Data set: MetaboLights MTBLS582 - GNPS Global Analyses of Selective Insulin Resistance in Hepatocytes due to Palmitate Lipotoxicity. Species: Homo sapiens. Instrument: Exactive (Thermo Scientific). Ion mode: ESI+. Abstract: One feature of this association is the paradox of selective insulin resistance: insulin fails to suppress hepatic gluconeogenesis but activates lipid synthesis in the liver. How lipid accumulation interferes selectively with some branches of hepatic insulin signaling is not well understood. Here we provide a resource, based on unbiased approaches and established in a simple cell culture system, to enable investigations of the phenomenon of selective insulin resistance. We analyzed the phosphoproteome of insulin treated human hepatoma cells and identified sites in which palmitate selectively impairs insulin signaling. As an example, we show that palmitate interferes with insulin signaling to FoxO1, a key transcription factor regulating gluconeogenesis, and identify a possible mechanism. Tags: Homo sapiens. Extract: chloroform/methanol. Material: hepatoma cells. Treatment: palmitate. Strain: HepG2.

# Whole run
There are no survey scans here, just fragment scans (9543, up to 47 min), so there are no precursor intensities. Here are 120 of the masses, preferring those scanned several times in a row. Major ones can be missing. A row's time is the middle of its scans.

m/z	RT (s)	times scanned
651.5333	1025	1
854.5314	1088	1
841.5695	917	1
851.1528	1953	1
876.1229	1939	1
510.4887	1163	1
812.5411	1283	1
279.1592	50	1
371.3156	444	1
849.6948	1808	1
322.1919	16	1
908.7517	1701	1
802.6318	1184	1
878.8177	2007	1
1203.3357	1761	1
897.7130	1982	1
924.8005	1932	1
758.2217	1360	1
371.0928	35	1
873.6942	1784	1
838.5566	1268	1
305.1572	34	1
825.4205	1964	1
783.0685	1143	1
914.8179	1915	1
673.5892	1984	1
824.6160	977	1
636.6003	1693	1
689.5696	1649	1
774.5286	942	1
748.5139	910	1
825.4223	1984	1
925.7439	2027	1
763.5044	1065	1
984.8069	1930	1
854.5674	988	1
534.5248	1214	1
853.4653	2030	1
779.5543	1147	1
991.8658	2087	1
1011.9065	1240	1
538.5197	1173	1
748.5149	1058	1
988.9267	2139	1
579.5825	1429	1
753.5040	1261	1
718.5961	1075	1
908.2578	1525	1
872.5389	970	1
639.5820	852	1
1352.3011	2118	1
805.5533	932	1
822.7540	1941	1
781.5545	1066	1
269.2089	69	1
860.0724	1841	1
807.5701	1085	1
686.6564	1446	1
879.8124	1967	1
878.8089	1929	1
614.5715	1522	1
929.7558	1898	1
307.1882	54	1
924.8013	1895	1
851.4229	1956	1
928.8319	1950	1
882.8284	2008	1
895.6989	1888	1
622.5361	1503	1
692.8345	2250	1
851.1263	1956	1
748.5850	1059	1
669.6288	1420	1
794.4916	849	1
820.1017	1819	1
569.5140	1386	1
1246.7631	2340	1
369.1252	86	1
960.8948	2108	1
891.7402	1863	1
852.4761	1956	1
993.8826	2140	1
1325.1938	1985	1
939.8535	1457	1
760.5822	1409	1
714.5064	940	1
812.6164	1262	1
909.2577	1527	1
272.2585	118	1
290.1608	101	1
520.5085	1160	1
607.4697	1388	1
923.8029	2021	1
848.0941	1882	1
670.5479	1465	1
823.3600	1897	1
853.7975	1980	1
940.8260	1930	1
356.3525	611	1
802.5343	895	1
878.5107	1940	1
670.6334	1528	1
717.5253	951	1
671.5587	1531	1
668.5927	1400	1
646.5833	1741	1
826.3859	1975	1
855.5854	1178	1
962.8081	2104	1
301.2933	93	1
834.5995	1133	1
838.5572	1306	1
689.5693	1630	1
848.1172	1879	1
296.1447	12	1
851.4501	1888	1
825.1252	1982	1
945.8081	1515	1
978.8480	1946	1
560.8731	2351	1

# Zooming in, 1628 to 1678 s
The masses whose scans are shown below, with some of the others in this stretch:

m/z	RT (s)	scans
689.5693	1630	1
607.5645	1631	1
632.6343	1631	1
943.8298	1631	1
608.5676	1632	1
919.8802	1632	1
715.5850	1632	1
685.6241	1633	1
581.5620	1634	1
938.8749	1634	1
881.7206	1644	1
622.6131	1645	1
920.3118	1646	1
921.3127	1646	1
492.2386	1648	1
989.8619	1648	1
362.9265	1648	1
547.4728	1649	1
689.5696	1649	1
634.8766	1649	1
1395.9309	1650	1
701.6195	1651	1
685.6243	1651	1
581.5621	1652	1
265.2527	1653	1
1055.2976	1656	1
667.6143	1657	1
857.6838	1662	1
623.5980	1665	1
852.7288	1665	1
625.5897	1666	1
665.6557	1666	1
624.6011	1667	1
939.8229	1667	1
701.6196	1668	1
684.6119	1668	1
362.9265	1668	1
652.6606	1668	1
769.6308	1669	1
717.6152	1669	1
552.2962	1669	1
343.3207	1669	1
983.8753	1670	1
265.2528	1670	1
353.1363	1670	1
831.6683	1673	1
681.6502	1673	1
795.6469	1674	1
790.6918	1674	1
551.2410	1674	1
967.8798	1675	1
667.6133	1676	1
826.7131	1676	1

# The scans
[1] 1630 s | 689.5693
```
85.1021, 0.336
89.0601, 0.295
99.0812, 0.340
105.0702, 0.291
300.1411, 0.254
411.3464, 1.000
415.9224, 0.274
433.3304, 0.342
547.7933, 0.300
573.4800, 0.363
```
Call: Tentative composition C41H78NaO6+. (p = 0.52).
Peak formulas, by exact mass:
85.1021: C6H13+
99.0812: C6H11O+
105.0702: C8H9+
411.3464: C23H48NaO4+
433.3304: C25H46NaO4+

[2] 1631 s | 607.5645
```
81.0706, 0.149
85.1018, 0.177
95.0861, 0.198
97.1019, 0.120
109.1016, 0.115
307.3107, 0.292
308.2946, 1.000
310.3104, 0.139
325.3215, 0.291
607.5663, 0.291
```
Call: Tentative composition C39H75O4+. Some main peaks are unassigned, so the spectrum may be mixed.

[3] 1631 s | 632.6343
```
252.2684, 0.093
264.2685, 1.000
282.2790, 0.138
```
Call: ceramide; Cer 18:1;O2/24:0; C42H83NO3; [M+H-H2O]+.

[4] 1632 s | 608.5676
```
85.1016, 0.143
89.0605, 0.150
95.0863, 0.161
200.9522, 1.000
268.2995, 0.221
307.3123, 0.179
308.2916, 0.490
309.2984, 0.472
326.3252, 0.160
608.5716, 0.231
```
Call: By mass alone: 95.0863 C7H11+, 89.0605 C4H9O2+, 85.1016 C6H13+. Possible markers: 89.0605 (polyethylene glycol unit).

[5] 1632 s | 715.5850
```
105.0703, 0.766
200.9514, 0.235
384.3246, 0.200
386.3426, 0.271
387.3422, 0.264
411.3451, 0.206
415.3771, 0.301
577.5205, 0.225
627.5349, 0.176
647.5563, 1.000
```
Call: By mass alone: 105.0703 C8H9+.

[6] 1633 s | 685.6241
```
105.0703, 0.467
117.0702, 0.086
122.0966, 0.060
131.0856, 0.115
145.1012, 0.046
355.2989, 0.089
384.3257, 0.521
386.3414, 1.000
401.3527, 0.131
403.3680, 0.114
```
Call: By mass alone: 131.0856 C10H11+, 122.0966 C8H12N+, 117.0702 C9H9+, 105.0703 C8H9+. Formula candidates: C42H86O4P+ 0.14.

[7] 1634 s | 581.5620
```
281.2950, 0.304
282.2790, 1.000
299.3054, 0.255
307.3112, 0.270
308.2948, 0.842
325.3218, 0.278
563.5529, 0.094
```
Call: C36H73N2O3+; most likely C36H72N2O3 as [M+H]+. No structure assigned.

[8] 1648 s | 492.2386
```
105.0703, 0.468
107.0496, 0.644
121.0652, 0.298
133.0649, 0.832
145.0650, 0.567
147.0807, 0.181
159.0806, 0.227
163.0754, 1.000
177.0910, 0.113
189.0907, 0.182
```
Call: C29H34NO6+; most likely C29H30O6 as [M+NH4]+. No structure assigned. (p = 0.99).
Ranked candidates for C29H30O6 [M+NH4]+:
c1ccc(OCC2CO2)c(Cc2cccc(Cc3ccccc3OCC3CO3)c2OCC2CO2)c1 0.09
CC(c1ccc(OCC2CO2)cc1)(c1ccc(OCC2CO2)cc1)c1ccc(OCC2CO2)cc1 0.06
c1cc(OCC2CO2)ccc1Cc1ccc(Cc2ccc(OCC3CO3)cc2)c(OCC2CO2)c1 0.04
something else 0.81
Peak formulas, by exact mass:
105.0703: C8H9+
107.0496: C7H7O+
121.0652: C8H9O+
133.0649: C9H9O+
145.0650: C10H9O+
147.0807: C10H11O+
159.0806: C11H11O+
163.0754: C10H11O2+
177.0910: C11H13O2+

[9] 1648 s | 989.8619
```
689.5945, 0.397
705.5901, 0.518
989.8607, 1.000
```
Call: Tentative composition C57H118N2O8P+.

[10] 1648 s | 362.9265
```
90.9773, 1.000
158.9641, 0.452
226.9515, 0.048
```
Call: Likely salt cluster ion. (p = 0.94)

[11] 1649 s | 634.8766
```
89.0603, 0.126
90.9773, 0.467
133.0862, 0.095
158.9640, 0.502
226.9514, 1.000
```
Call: Likely salt cluster ion. (p = 0.80)

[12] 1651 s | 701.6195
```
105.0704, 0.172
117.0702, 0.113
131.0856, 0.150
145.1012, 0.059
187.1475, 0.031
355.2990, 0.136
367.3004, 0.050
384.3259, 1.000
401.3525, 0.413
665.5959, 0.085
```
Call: Tentative composition C44H81N2O4+. (p = 0.67). Likely class: Fatty Acyls.
Ranked candidates for C44H80N2O4 [M+H]+:
CCCCCCC(O)CCCCCCCCCCC(=O)NCc1cccc(CNC(=O)CCCCCCCCCCC(O)CCCCCC)c1 0.42
something else 0.58
Peak formulas, by exact mass:
105.0704: C8H9+
117.0702: C9H9+
131.0856: C10H11+
145.1012: C11H13+
367.3004: C26H39O+

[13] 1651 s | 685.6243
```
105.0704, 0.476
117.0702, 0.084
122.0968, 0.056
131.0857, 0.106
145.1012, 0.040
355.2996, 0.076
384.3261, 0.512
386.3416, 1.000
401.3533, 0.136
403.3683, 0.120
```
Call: Tentative composition C44H81N2O3+.

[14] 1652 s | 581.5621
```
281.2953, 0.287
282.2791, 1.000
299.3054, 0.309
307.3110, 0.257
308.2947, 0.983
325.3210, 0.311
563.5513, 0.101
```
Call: C36H73N2O3+; most likely C36H72N2O3 as [M+H]+. No structure assigned.

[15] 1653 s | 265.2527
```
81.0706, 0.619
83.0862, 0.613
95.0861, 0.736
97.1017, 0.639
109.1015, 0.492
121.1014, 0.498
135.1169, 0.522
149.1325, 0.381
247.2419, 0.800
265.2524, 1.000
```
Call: The ion is C18H33O+. (p = 1.00).
Peak formulas, by exact mass:
81.0706: C6H9+
83.0862: C6H11+
95.0861: C7H11+
97.1017: C7H13+
109.1015: C8H13+
121.1014: C9H13+
135.1169: C10H15+
149.1325: C11H17+
265.2524: precursor

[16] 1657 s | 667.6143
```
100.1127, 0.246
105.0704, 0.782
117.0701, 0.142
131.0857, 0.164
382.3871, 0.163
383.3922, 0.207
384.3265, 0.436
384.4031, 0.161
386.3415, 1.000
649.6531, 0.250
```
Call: By mass alone: 131.0857 C10H11+, 117.0701 C9H9+, 105.0704 C8H9+, 100.1127 C6H14N+.

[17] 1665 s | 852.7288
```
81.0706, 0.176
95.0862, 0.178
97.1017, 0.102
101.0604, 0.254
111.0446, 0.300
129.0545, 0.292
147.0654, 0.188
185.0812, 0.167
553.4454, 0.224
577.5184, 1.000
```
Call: The ion is C51H98NO8+. (p = 0.99). Likely class: Glycerolipids.
Peak formulas, by exact mass:
81.0706: C6H9+
95.0862: C7H11+
97.1017: C7H13+
101.0604: C5H9O2+
111.0446: C6H7O2+
129.0545: C6H9O3+
147.0654: C6H11O4+
185.0812: C9H13O4+

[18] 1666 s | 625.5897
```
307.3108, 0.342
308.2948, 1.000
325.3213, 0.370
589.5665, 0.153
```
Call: The ion is C38H77N2O4+.

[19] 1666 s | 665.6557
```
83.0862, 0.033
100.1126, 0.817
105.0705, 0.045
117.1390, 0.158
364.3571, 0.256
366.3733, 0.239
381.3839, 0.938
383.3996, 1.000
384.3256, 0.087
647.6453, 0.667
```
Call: C42H85N2O3+; most likely C42H84N2O3 as [M+H]+. No structure assigned.

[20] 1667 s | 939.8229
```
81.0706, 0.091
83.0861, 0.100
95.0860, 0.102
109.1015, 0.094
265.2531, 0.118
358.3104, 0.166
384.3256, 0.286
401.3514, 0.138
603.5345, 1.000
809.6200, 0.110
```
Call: By mass alone: 109.1015 C8H13+, 95.0860 C7H11+, 83.0861 C6H11+, 81.0706 C6H9+.

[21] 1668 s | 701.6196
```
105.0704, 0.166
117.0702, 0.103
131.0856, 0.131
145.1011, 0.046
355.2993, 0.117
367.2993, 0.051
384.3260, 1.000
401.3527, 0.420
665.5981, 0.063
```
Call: Tentative composition C44H81N2O4+. (p = 0.67).
Ranked candidates for C44H80N2O4 [M+H]+:
CCCCCCC(O)CCCCCCCCCCC(=O)NCc1cccc(CNC(=O)CCCCCCCCCCC(O)CCCCCC)c1 0.42
something else 0.58
Peak formulas, by exact mass:
105.0704: C8H9+
117.0702: C9H9+
131.0856: C10H11+
145.1011: C11H13+

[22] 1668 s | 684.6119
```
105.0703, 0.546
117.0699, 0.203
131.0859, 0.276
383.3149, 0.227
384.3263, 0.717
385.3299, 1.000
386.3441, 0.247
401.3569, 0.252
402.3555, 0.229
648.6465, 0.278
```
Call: By mass alone: 131.0859 C10H11+, 117.0699 C9H9+, 105.0703 C8H9+.

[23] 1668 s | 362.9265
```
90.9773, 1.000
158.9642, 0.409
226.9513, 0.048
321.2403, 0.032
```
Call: Likely salt cluster ion. (p = 0.94)

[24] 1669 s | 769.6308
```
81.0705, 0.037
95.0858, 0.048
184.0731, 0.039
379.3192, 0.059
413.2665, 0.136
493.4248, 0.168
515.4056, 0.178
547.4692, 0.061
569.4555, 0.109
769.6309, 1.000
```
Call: Tentative composition C47H86NaO6+. This scan alone may not settle the call. (p = 0.73).
Peak formulas, by exact mass:
81.0705: C6H9+
95.0858: C7H11+
379.3192: C22H44NaO3+
493.4248: C29H58NaO4+
569.4555: C35H62NaO4+
769.6309: precursor

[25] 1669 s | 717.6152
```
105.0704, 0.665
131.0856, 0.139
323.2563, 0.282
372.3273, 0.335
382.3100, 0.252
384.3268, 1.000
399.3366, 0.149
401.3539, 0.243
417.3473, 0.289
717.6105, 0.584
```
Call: By mass alone: 131.0856 C10H11+, 105.0704 C8H9+. Formula candidates: C44H81N2O5+ 0.16.

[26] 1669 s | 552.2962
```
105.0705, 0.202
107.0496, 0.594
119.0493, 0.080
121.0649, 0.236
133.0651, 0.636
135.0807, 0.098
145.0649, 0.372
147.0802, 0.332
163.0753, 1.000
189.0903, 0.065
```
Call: By mass alone: 135.0807 C9H11O+, 121.0649 C8H9O+, 107.0496 C7H7O+, 105.0705 C8H9+.

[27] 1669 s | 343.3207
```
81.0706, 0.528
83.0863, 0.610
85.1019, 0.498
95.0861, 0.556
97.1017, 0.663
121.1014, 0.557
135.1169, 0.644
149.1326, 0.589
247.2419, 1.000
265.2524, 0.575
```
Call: C21H43O3+; most likely C21H42O3 as [M+H]+. No structure assigned. (p = 0.99). Likely class: Fatty Acyls.
Peak formulas, by exact mass:
81.0706: C6H9+
83.0863: C6H11+
85.1019: C6H13+
95.0861: C7H11+
97.1017: C7H13+
121.1014: C9H13+
135.1169: C10H15+
149.1326: C11H17+

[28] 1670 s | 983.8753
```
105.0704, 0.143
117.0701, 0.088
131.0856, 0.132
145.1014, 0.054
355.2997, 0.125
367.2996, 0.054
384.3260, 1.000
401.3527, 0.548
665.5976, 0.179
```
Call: By mass alone: 145.1014 C11H13+, 131.0856 C10H11+, 117.0701 C9H9+, 105.0704 C8H9+.

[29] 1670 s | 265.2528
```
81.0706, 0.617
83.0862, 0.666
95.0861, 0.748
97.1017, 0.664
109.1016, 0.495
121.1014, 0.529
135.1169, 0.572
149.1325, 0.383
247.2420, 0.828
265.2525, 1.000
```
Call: The ion is C18H33O+. (p = 1.00). Likely class: Fatty Acyls. May be an in-source fragment.
Peak formulas, by exact mass:
81.0706: C6H9+
83.0862: C6H11+
95.0861: C7H11+
97.1017: C7H13+
109.1016: C8H13+
121.1014: C9H13+
135.1169: C10H15+
149.1325: C11H17+
265.2525: precursor

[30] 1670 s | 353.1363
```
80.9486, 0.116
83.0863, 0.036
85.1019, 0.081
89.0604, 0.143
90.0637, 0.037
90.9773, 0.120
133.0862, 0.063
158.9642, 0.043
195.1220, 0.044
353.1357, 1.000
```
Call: By mass alone: 133.0862 C6H13O3+, 89.0604 C4H9O2+, 85.1019 C6H13+, 83.0863 C6H11+. Possible markers: 133.0862 (polyethylene glycol unit), 89.0604 (polyethylene glycol unit).

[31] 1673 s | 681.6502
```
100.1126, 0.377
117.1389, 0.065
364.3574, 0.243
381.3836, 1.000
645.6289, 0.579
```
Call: The ion is C42H85N2O4+.

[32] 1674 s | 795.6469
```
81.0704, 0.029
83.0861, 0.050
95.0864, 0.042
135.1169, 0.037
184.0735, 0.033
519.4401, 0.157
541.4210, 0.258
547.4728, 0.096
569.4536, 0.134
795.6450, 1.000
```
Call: By mass alone: 135.1169 C10H15+, 95.0864 C7H11+, 83.0861 C6H11+, 81.0704 C6H9+.

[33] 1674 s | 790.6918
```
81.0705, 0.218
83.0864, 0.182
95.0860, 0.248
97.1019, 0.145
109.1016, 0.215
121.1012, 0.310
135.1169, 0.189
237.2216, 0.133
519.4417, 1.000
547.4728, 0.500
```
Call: Lipid: TG 46:3 (C49H88O6, [M+NH4]+). Only the total of carbons and double bonds is known.
Peak formulas, by exact mass:
81.0705: C6H9+
83.0864: C6H11+
95.0860: C7H11+
97.1019: C7H13+
109.1016: C8H13+
121.1012: C9H13+
135.1169: C10H15+
237.2216: C16H29O+
519.4417: C33H59O4+
547.4728: C35H63O4+

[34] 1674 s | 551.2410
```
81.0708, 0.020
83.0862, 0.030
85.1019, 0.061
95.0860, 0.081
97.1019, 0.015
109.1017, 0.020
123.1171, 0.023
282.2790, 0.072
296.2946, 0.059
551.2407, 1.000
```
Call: By mass alone: 123.1171 C9H15+, 109.1017 C8H13+, 97.1019 C7H13+, 95.0860 C7H11+, 85.1019 C6H13+, 83.0862 C6H11+.

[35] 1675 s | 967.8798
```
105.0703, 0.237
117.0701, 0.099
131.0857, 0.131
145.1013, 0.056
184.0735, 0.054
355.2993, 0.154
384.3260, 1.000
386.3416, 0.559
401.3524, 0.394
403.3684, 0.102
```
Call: By mass alone: 145.1013 C11H13+, 131.0857 C10H11+, 117.0701 C9H9+, 105.0703 C8H9+.

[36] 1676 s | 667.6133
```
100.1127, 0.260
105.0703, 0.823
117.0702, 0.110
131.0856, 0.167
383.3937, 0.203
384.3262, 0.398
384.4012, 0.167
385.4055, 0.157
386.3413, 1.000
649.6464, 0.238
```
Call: By mass alone: 131.0856 C10H11+, 117.0702 C9H9+, 105.0703 C8H9+, 100.1127 C6H14N+.

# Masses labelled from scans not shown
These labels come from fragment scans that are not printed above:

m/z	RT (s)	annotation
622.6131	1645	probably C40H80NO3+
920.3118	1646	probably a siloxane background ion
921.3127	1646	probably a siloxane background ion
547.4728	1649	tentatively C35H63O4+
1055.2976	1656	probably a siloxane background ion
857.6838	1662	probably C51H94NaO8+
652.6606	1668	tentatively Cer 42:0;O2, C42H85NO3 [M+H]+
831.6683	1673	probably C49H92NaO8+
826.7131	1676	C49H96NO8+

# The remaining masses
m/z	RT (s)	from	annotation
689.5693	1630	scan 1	tentatively C41H78NaO6+
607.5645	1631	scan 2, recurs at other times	tentatively C39H75O4+ (the spectrum may be mixed) (perhaps background, or a peak's tail)
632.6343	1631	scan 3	Cer 18:1;O2/24:0, C42H83NO3 [M+H-H2O]+
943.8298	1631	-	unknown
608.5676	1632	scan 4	unknown
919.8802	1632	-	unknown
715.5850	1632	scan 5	unknown
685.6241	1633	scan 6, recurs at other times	unknown (perhaps background, or a peak's tail)
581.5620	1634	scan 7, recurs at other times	probably C36H72N2O3 [M+H]+ (perhaps background, or a peak's tail)
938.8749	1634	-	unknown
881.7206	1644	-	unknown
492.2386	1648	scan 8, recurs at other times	probably C29H30O6 [M+NH4]+ (perhaps background, or a peak's tail)
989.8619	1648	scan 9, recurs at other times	tentatively C57H118N2O8P+ (perhaps background, or a peak's tail)
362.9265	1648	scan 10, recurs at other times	probably a salt cluster ion (perhaps background, or a peak's tail)
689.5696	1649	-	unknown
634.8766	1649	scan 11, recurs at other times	probably a salt cluster ion (perhaps background, or a peak's tail)
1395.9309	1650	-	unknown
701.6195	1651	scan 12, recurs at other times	tentatively C44H81N2O4+ (perhaps background, or a peak's tail)
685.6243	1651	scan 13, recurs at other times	tentatively C44H81N2O3+ (perhaps background, or a peak's tail)
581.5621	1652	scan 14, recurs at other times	probably C36H72N2O3 [M+H]+ (perhaps background, or a peak's tail)
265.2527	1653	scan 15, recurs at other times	C18H33O+ (perhaps background, or a peak's tail)
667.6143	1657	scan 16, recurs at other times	unknown (perhaps background, or a peak's tail)
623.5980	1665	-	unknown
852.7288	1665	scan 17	C51H98NO8+
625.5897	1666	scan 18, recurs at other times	probably C38H77N2O4+ (perhaps background, or a peak's tail)
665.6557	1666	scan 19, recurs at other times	probably C42H84N2O3 [M+H]+ (perhaps background, or a peak's tail)
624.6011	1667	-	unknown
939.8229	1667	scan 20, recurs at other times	unknown (perhaps background, or a peak's tail)
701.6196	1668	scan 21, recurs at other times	tentatively C44H81N2O4+ (perhaps background, or a peak's tail)
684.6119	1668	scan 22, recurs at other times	unknown (perhaps background, or a peak's tail)
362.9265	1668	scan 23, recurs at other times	probably a salt cluster ion (perhaps background, or a peak's tail)
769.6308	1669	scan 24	tentatively C47H86NaO6+
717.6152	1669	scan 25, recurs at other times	unknown (perhaps background, or a peak's tail)
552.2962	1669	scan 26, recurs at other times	unknown (perhaps background, or a peak's tail)
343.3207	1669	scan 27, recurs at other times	probably C21H42O3 [M+H]+ (perhaps background, or a peak's tail)
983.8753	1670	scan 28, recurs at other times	unknown (perhaps background, or a peak's tail)
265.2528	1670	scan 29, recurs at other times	C18H33O+ (perhaps background, or a peak's tail)
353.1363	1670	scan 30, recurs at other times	unknown (perhaps background, or a peak's tail)
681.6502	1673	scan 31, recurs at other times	probably C42H85N2O4+ (perhaps background, or a peak's tail)
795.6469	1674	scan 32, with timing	probably [M+Na]+ of the molecule that gives 790.6918 (TG 46:3)
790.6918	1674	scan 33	TG 46:3, C49H88O6 [M+NH4]+
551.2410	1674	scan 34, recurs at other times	unknown (perhaps background, or a peak's tail)
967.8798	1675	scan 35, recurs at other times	unknown (perhaps background, or a peak's tail)
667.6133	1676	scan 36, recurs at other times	unknown (perhaps background, or a peak's tail)

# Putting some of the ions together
- At 1674 s, 2 masses probably come from one molecule, TG 46:3 (C49H88O6): 790.6918 [M+NH4]+ and 795.6469 [M+Na]+.